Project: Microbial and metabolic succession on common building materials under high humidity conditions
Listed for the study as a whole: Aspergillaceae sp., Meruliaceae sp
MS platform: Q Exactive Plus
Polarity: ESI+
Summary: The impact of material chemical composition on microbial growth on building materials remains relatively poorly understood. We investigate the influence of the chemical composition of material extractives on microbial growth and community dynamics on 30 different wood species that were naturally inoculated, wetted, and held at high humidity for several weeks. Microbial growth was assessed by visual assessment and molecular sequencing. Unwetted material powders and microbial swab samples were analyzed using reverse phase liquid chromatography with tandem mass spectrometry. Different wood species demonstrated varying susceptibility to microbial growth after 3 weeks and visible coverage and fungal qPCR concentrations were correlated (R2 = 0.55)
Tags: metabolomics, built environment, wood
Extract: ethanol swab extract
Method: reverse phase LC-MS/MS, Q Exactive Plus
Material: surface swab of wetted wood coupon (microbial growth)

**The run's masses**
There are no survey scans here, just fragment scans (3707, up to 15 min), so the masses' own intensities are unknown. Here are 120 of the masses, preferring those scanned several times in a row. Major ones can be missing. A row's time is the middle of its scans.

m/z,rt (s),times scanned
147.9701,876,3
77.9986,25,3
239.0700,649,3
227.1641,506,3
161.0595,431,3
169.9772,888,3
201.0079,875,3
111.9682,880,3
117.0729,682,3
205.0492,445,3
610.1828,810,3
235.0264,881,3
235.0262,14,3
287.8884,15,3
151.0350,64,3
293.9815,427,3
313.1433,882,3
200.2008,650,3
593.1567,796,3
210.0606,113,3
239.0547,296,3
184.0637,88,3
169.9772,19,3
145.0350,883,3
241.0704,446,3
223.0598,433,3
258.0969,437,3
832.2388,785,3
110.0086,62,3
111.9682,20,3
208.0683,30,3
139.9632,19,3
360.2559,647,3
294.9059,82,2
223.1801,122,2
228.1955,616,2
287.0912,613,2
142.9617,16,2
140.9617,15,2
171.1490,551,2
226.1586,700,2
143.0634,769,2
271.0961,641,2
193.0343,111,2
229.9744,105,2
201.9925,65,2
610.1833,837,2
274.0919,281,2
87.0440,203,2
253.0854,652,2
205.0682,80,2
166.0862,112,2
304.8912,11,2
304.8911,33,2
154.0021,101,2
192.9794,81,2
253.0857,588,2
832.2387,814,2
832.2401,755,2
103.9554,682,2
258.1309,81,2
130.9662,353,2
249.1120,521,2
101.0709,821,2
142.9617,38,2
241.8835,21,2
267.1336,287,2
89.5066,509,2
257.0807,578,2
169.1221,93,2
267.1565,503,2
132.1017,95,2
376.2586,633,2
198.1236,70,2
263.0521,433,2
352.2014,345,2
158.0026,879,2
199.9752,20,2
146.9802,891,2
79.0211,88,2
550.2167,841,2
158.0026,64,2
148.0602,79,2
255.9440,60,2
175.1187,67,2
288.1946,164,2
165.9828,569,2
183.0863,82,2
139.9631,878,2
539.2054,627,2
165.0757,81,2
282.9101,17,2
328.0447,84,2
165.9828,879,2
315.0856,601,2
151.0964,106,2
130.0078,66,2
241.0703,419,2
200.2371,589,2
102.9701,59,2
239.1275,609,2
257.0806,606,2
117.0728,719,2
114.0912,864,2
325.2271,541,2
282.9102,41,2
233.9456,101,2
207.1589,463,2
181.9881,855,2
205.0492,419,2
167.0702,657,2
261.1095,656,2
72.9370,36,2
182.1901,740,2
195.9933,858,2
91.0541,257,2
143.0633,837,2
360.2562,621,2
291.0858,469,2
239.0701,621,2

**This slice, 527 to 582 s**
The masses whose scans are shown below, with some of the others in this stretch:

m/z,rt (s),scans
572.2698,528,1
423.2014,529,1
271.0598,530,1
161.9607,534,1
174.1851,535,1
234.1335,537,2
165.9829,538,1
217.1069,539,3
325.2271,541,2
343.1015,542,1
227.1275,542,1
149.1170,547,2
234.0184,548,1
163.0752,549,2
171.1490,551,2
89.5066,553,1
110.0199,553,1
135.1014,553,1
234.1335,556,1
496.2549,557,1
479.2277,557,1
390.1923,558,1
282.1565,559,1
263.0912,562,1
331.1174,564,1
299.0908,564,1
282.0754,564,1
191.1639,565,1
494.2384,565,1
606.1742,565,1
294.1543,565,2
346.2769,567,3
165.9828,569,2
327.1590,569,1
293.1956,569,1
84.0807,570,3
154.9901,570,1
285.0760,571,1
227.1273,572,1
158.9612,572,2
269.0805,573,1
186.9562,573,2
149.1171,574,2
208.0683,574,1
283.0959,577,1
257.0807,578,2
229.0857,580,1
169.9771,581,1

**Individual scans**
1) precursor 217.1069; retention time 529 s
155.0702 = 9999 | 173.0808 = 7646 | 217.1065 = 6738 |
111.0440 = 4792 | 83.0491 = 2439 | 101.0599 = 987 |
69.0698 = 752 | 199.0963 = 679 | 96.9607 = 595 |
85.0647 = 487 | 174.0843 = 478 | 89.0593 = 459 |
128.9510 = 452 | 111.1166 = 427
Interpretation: Composition C10H17O5+; not identified further.
Peaks: m/z 69.0698 C5H9+ (C5H8O5 lost); m/z 83.0491 C5H7O+ (C5H10O4 lost); m/z 85.0647 C5H9O+ (C5H8O4 lost); m/z 89.0593 C4H9O2+ (C6H8O3 lost); m/z 101.0599 C5H9O2+ (C5H8O3 lost); m/z 111.0440 C6H7O2+ (C4H10O3 lost); m/z 111.1166 C8H15+ (C2H2O5 lost); m/z 155.0702 C8H11O3+ (C2H6O2 lost); m/z 173.0808 C8H13O4+ (C2H4O lost); m/z 199.0963 C10H15O4+ (H2O lost); m/z 217.1065 precursor

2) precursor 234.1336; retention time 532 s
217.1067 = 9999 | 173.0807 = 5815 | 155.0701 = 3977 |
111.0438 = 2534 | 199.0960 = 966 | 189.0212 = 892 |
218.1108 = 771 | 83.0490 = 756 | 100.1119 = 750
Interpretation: Composition C10H20NO5+; not identified further.
Peaks: m/z 83.0490 C5H7O+ (C5H13NO4 lost); m/z 111.0438 C6H7O2+; m/z 155.0701 C8H11O3+; m/z 173.0807 C8H13O4+ (C2H7NO lost); m/z 199.0960 C10H15O4+ (H2O + NH3 lost); m/z 217.1067 C10H17O5+ (NH3 lost)

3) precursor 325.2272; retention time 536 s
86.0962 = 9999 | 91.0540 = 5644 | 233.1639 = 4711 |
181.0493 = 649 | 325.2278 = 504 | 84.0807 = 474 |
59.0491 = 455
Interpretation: Composition C21H29N2O+; not identified further. Likely class: Carboxylic acids and derivatives.
Peaks: m/z 59.0491 C3H7O+; m/z 84.0807 C5H10N+; m/z 86.0962 C5H12N+; m/z 91.0540 C7H7+; m/z 233.1639 C14H21N2O+ (C7H8 lost); m/z 325.2278 precursor

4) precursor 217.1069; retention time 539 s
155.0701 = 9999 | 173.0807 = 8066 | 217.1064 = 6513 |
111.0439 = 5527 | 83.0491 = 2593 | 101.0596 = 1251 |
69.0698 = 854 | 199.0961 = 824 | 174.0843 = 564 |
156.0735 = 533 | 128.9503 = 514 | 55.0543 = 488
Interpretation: Composition C10H17O5+; not identified further.
Peaks: m/z 55.0543 C4H7+ (C6H10O5 lost); m/z 69.0698 C5H9+ (C5H8O5 lost); m/z 83.0491 C5H7O+ (C5H10O4 lost); m/z 101.0596 C5H9O2+ (C5H8O3 lost); m/z 111.0439 C6H7O2+ (C4H10O3 lost); m/z 155.0701 C8H11O3+ (C2H6O2 lost); m/z 173.0807 C8H13O4+ (C2H4O lost); m/z 199.0961 C10H15O4+ (H2O lost); m/z 217.1064 precursor

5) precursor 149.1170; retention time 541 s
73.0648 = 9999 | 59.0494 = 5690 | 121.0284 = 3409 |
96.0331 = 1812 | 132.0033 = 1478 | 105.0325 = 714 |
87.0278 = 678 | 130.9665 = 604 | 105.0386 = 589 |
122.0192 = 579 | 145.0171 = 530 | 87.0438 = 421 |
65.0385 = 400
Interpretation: Ion C7H17O3+, likely [M+H]+ of C7H16O3; structure open.
Possible structures for C7H16O3 [M+H]+ (probability): 1-(1-methoxypropan-2-yloxy)propan-2-ol, COCC(C)OCC(C)O, p=0.08; 2-(2-methoxypropoxy)propan-1-ol, COC(C)COC(C)CO, p=0.03; 1-(2-methoxypropoxy)propan-2-ol, COC(C)COCC(C)O, p=0.03; none of these, p=0.86
Peaks: m/z 59.0494 C3H7O+ (C4H10O2 lost); m/z 65.0385 C5H5+; m/z 73.0648 C4H9O+ (C3H8O2 lost); m/z 87.0438 C4H7O2+

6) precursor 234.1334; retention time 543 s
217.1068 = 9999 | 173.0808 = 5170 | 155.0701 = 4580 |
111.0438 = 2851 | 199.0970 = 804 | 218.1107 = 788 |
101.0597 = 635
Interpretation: Composition C10H20NO5+; not identified further.
Peaks: m/z 101.0597 C5H9O2+ (C5H11NO3 lost); m/z 111.0438 C6H7O2+; m/z 155.0701 C8H11O3+; m/z 173.0808 C8H13O4+ (C2H7NO lost); m/z 199.0970 C10H15O4+ (H2O + NH3 lost); m/z 217.1068 C10H17O5+ (NH3 lost)

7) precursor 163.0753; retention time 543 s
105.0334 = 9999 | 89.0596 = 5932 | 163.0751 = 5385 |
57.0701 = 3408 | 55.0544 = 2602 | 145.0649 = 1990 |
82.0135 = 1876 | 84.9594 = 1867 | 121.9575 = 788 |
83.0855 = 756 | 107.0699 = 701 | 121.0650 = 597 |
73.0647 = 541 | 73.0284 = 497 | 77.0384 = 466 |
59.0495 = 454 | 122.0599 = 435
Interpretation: Composition C10H11O2+; not identified further.
Peaks: m/z 55.0544 C4H7+ (C6H4O2 lost); m/z 59.0495 C3H7O+ (C7H4O lost); m/z 73.0284 C3H5O2+ (C7H6 lost); m/z 77.0384 C6H5+ (C4H6O2 lost); m/z 105.0334 C7H5O+ (C3H6O lost); m/z 121.0650 C8H9O+ (C2H2O lost); m/z 145.0649 C10H9O+ (H2O lost); m/z 163.0751 precursor

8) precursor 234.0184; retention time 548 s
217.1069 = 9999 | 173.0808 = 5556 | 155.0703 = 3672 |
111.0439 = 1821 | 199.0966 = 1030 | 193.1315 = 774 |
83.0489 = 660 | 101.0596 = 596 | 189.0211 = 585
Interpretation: Fragments with one fitting formula: 83.0489 C5H7O+. No confident formula. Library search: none.

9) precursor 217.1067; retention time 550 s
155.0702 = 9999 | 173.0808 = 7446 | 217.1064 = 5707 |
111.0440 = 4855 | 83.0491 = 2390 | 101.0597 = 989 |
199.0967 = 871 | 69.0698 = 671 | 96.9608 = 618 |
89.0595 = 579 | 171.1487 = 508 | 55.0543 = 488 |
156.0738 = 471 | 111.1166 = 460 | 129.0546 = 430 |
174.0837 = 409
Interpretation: Composition C10H17O5+; not identified further.
Peaks: m/z 55.0543 C4H7+ (C6H10O5 lost); m/z 69.0698 C5H9+ (C5H8O5 lost); m/z 83.0491 C5H7O+ (C5H10O4 lost); m/z 89.0595 C4H9O2+ (C6H8O3 lost); m/z 101.0597 C5H9O2+ (C5H8O3 lost); m/z 111.0440 C6H7O2+ (C4H10O3 lost); m/z 111.1166 C8H15+ (C2H2O5 lost); m/z 129.0546 C6H9O3+ (C4H8O2 lost); m/z 155.0702 C8H11O3+ (C2H6O2 lost); m/z 173.0808 C8H13O4+ (C2H4O lost); m/z 199.0967 C10H15O4+ (H2O lost); m/z 217.1064 precursor

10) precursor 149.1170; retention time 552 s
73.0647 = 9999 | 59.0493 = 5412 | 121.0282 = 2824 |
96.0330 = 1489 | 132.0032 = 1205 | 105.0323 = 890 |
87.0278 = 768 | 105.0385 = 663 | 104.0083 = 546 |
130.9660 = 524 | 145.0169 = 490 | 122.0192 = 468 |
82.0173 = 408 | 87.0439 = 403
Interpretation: Ion C7H17O3+, likely [M+H]+ of C7H16O3; structure open.
Possible structures for C7H16O3 [M+H]+ (probability): 1-(1-methoxypropan-2-yloxy)propan-2-ol, COCC(C)OCC(C)O, p=0.08; 2-(2-methoxypropoxy)propan-1-ol, COC(C)COC(C)CO, p=0.03; 1-(2-methoxypropoxy)propan-2-ol, COC(C)COCC(C)O, p=0.03; none of these, p=0.86
Peaks: m/z 59.0493 C3H7O+ (C4H10O2 lost); m/z 73.0647 C4H9O+ (C3H8O2 lost); m/z 87.0439 C4H7O2+

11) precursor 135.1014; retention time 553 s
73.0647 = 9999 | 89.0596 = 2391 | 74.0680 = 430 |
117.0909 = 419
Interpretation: Composition C6H15O3+; not identified further.
Peaks: m/z 73.0647 C4H9O+ (C2H6O2 lost); m/z 89.0596 C4H9O2+ (C2H6O lost); m/z 117.0909 C6H13O2+ (H2O lost)

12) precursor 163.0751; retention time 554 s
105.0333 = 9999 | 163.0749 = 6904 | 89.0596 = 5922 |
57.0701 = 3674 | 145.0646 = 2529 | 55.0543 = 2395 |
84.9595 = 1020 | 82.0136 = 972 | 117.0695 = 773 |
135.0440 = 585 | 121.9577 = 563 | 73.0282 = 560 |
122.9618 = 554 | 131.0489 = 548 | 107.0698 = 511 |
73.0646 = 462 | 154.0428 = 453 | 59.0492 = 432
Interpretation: Composition C10H11O2+; not identified further.
Peaks: m/z 55.0543 C4H7+ (C6H4O2 lost); m/z 59.0492 C3H7O+ (C7H4O lost); m/z 73.0282 C3H5O2+ (C7H6 lost); m/z 105.0333 C7H5O+ (C3H6O lost); m/z 117.0695 C9H9+ (CH2O2 lost); m/z 131.0489 C9H7O+ (CH4O lost); m/z 135.0440 C8H7O2+ (C2H4 lost); m/z 145.0646 C10H9O+ (H2O lost); m/z 163.0749 precursor

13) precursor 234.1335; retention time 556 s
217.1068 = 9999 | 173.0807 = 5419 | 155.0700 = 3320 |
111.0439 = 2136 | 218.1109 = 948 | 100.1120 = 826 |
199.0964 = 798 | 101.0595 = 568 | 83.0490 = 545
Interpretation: Composition C10H20NO5+; not identified further.
Peaks: m/z 83.0490 C5H7O+ (C5H13NO4 lost); m/z 101.0595 C5H9O2+ (C5H11NO3 lost); m/z 111.0439 C6H7O2+; m/z 155.0700 C8H11O3+; m/z 173.0807 C8H13O4+ (C2H7NO lost); m/z 199.0964 C10H15O4+ (H2O + NH3 lost); m/z 217.1068 C10H17O5+ (NH3 lost)

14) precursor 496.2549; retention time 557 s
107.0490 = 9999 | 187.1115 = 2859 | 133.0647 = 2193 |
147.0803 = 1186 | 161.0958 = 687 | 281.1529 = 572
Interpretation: Tentatively OCC1OC(OC(CCc2ccc(O)cc2)CC(O)CCc2ccc(O)cc2)C(O)C(O)C1O or a related isomer (C25H34O9, [M+NH4]+).
Peaks: m/z 107.0490 C7H7O+; m/z 133.0647 C9H9O+; m/z 147.0803 C10H11O+; m/z 161.0958 C11H13O+; m/z 187.1115 C13H15O+

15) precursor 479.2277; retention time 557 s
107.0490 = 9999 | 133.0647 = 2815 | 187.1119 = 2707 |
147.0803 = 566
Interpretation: Comes out with scan 14, and the two masses fit one molecule, C25H34O9, as [M+NH4]+ there and [M+H]+ here. Tentatively OCC1OC(OC(CCc2ccc(O)cc2)CC(O)CCc2ccc(O)cc2)C(O)C(O)C1O or a related isomer (C25H34O9, [M+H]+).
Peaks: m/z 107.0490 C7H7O+; m/z 133.0647 C9H9O+; m/z 147.0803 C10H11O+; m/z 187.1119 C13H15O+

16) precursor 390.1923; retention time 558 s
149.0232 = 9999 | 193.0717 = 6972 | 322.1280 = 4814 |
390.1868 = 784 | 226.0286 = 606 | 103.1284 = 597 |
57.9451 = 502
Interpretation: Tentative composition C22H24N5O2+.

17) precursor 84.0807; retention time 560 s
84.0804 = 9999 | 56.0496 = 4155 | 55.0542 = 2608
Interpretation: Composition C5H10N+; not identified further.
Peaks: m/z 55.0542 C4H7+ (CH3N lost); m/z 56.0496 C3H6N+ (C2H4 lost); m/z 84.0804 precursor

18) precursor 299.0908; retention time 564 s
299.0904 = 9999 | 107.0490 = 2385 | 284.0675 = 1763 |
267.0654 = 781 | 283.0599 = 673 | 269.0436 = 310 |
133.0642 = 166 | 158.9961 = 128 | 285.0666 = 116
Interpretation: Ion C17H15O5+, likely [M+H]+ of C17H14O5; structure open.
Peaks: m/z 107.0490 C7H7O+ (C10H8O4 lost); m/z 133.0642 C9H9O+ (C8H6O4 lost); m/z 267.0654 C16H11O4+ (CH4O lost); m/z 269.0436 C15H9O5+ (C2H6 lost); m/z 283.0599 C16H11O5+ (CH4 lost); m/z 284.0675 C16H12O5+•; m/z 299.0904 precursor

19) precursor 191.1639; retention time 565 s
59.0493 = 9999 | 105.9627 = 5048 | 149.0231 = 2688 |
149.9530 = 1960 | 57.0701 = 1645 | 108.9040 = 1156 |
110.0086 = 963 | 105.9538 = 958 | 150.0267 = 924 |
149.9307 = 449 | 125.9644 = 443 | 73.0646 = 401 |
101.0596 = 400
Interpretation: Ion C10H23O3+, likely [M+H]+ of C10H22O3; structure open.
Possible structures for C10H22O3 [M+H]+ (probability): 1-(1-butoxypropan-2-yloxy)propan-2-ol, CCCCOCC(C)OCC(C)O, p=0.20; 2-(2-butoxypropoxy)propan-1-ol, CCCCOC(C)COC(C)CO, p=0.04; none of these, p=0.76
Peaks: m/z 57.0701 C4H9+ (C6H14O3 lost); m/z 59.0493 C3H7O+ (C7H16O2 lost); m/z 73.0646 C4H9O+ (C6H14O2 lost); m/z 101.0596 C5H9O2+

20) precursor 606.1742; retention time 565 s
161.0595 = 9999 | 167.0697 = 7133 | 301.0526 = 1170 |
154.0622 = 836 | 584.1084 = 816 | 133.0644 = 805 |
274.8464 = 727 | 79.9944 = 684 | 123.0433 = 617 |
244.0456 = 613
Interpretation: Ranked ion formulas (unconfirmed): C35H28NO9+ 0.10. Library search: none.

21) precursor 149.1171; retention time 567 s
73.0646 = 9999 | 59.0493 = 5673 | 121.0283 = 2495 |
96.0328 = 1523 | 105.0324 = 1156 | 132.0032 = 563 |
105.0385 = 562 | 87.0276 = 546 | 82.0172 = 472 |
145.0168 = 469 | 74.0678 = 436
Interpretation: Ion C7H17O3+, likely [M+H]+ of C7H16O3; structure open.
Possible structures for C7H16O3 [M+H]+ (probability): 1-(1-methoxypropan-2-yloxy)propan-2-ol, COCC(C)OCC(C)O, p=0.08; 2-(2-methoxypropoxy)propan-1-ol, COC(C)COC(C)CO, p=0.03; 1-(2-methoxypropoxy)propan-2-ol, COC(C)COCC(C)O, p=0.03; none of these, p=0.86
Peaks: m/z 59.0493 C3H7O+ (C4H10O2 lost); m/z 73.0646 C4H9O+ (C3H8O2 lost)

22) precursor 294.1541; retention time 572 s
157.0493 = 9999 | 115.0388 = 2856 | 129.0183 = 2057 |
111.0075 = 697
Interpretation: Likely Triethyl citrate, CCOC(=O)CC(O)(CC(=O)OCC)C(=O)OCC (C12H20O7, [M+NH4]+). Likely class: Carboxylic acids and derivatives.
Possible structures for C12H20O7 [M+NH4]+ (probability): Triethyl citrate, CCOC(=O)CC(O)(CC(=O)OCC)C(=O)OCC, p=0.87; none of these, p=0.13
Peaks: m/z 111.0075 C5H3O3+; m/z 115.0388 C5H7O3+ (C7H17NO4 lost); m/z 129.0183 C5H5O4+; m/z 157.0493 C7H9O4+

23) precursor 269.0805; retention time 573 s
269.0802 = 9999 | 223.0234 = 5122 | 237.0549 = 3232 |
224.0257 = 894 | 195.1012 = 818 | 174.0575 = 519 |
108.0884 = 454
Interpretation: Tentative composition C16H13O4+.

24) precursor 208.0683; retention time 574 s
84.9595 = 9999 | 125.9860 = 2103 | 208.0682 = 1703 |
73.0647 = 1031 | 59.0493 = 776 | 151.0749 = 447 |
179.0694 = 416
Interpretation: Fragments with one fitting formula: 73.0647 C4H9O+, 59.0493 C3H7O+. No confident formula. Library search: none.

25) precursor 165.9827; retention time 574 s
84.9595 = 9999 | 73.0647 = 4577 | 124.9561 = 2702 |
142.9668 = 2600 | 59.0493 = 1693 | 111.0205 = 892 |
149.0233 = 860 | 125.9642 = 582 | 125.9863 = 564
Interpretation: Reads as inorganic or metal-containing ion.

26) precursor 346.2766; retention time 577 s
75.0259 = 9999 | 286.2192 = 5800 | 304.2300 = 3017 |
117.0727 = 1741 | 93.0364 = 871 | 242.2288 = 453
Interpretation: Precursor loses C3H6 to 304.2300. Ranked ion formulas (unconfirmed): C19H40NO2S+ 0.11. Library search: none.

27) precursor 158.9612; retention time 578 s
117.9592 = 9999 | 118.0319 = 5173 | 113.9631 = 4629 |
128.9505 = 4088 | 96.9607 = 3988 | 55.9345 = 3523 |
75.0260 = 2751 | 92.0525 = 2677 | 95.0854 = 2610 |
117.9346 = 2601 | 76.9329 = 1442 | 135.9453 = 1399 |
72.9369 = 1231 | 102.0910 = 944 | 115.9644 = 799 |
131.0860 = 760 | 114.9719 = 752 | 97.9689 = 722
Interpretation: Reads as inorganic or metal-containing ion.

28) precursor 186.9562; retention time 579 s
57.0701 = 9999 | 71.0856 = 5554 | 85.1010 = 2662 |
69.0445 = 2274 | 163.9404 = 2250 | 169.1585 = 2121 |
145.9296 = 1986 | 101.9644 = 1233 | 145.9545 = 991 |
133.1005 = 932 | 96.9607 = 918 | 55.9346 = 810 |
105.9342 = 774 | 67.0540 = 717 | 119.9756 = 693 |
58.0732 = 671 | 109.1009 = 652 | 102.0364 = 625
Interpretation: Reads as inorganic or metal-containing ion. A better scan would help confirm this.

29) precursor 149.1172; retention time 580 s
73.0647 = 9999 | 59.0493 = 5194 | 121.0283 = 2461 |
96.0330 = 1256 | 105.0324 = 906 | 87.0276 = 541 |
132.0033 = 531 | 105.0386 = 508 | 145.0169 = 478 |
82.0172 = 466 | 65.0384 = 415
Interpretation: Ion C7H17O3+, likely [M+H]+ of C7H16O3; structure open. Likely class: Organooxygen compounds.
Possible structures for C7H16O3 [M+H]+ (probability): 1-(1-methoxypropan-2-yloxy)propan-2-ol, COCC(C)OCC(C)O, p=0.08; 2-(2-methoxypropoxy)propan-1-ol, COC(C)COC(C)CO, p=0.03; 1-(2-methoxypropoxy)propan-2-ol, COC(C)COCC(C)O, p=0.03; none of these, p=0.86
Peaks: m/z 59.0493 C3H7O+ (C4H10O2 lost); m/z 65.0384 C5H5+; m/z 73.0647 C4H9O+ (C3H8O2 lost)

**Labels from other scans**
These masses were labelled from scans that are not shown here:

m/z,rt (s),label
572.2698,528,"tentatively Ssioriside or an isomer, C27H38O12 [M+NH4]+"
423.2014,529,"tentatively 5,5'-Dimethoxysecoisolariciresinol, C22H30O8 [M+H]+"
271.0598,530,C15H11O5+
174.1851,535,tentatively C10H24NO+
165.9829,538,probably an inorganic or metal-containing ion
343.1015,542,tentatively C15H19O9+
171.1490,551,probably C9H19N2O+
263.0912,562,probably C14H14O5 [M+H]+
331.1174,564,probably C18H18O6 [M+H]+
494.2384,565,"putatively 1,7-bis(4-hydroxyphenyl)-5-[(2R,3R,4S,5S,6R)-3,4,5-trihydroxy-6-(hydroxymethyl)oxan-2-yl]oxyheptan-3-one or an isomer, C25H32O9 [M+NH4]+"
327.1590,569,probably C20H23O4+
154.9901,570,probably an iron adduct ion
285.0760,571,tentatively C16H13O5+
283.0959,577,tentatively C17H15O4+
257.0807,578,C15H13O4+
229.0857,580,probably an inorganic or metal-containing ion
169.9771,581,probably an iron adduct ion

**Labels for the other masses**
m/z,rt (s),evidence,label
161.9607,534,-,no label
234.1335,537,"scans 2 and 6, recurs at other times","C10H20NO5+ (perhaps background, or a peak's tail)"
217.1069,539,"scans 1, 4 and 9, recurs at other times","C10H17O5+ (perhaps background, or a peak's tail)"
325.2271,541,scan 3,C21H29N2O+
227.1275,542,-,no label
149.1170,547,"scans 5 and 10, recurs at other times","probably C7H16O3 [M+H]+ (perhaps background, or a peak's tail)"
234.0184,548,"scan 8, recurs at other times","no label (perhaps background, or a peak's tail)"
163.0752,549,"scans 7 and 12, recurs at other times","C10H11O2+ (perhaps background, or a peak's tail)"
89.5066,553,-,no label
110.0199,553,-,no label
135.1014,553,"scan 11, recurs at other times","C6H15O3+ (perhaps background, or a peak's tail)"
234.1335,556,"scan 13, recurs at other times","C10H20NO5+ (perhaps background, or a peak's tail)"
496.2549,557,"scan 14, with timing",probably [M+NH4]+ of the molecule that gives 479.2277 (C25H34O9)
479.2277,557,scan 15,"tentatively OCC1OC(OC(CCc2ccc(O)cc2)CC(O)CCc2ccc(O)cc2)C(O)C(O)C1O or an isomer, C25H34O9 [M+H]+"
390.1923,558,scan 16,tentatively C22H24N5O2+
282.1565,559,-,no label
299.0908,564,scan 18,probably C17H14O5 [M+H]+
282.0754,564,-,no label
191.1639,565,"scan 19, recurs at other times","probably C10H22O3 [M+H]+ (perhaps background, or a peak's tail)"
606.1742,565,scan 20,no label
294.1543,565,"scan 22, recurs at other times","likely Triethyl citrate, C12H20O7 [M+NH4]+, usually a lab contaminant (perhaps background, or a peak's tail)"
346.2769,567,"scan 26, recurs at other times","no label (perhaps background, or a peak's tail)"
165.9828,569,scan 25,probably an inorganic or metal-containing ion
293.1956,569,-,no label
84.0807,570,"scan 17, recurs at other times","C5H10N+ (perhaps background, or a peak's tail)"
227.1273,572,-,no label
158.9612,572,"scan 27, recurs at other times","probably an inorganic or metal-containing ion (perhaps background, or a peak's tail)"
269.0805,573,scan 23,tentatively C16H13O4+
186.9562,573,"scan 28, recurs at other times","probably an inorganic or metal-containing ion (perhaps background, or a peak's tail)"
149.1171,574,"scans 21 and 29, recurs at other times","probably C7H16O3 [M+H]+ (perhaps background, or a peak's tail)"
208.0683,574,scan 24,no label

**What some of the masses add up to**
- At 557 s, 2 masses probably come from one molecule, tentatively OCC1OC(OC(CCc2ccc(O)cc2)CC(O)CCc2ccc(O)cc2)C(O)C(O)C1O or an isomer (C25H34O9): 479.2277 [M+H]+ and 496.2549 [M+NH4]+.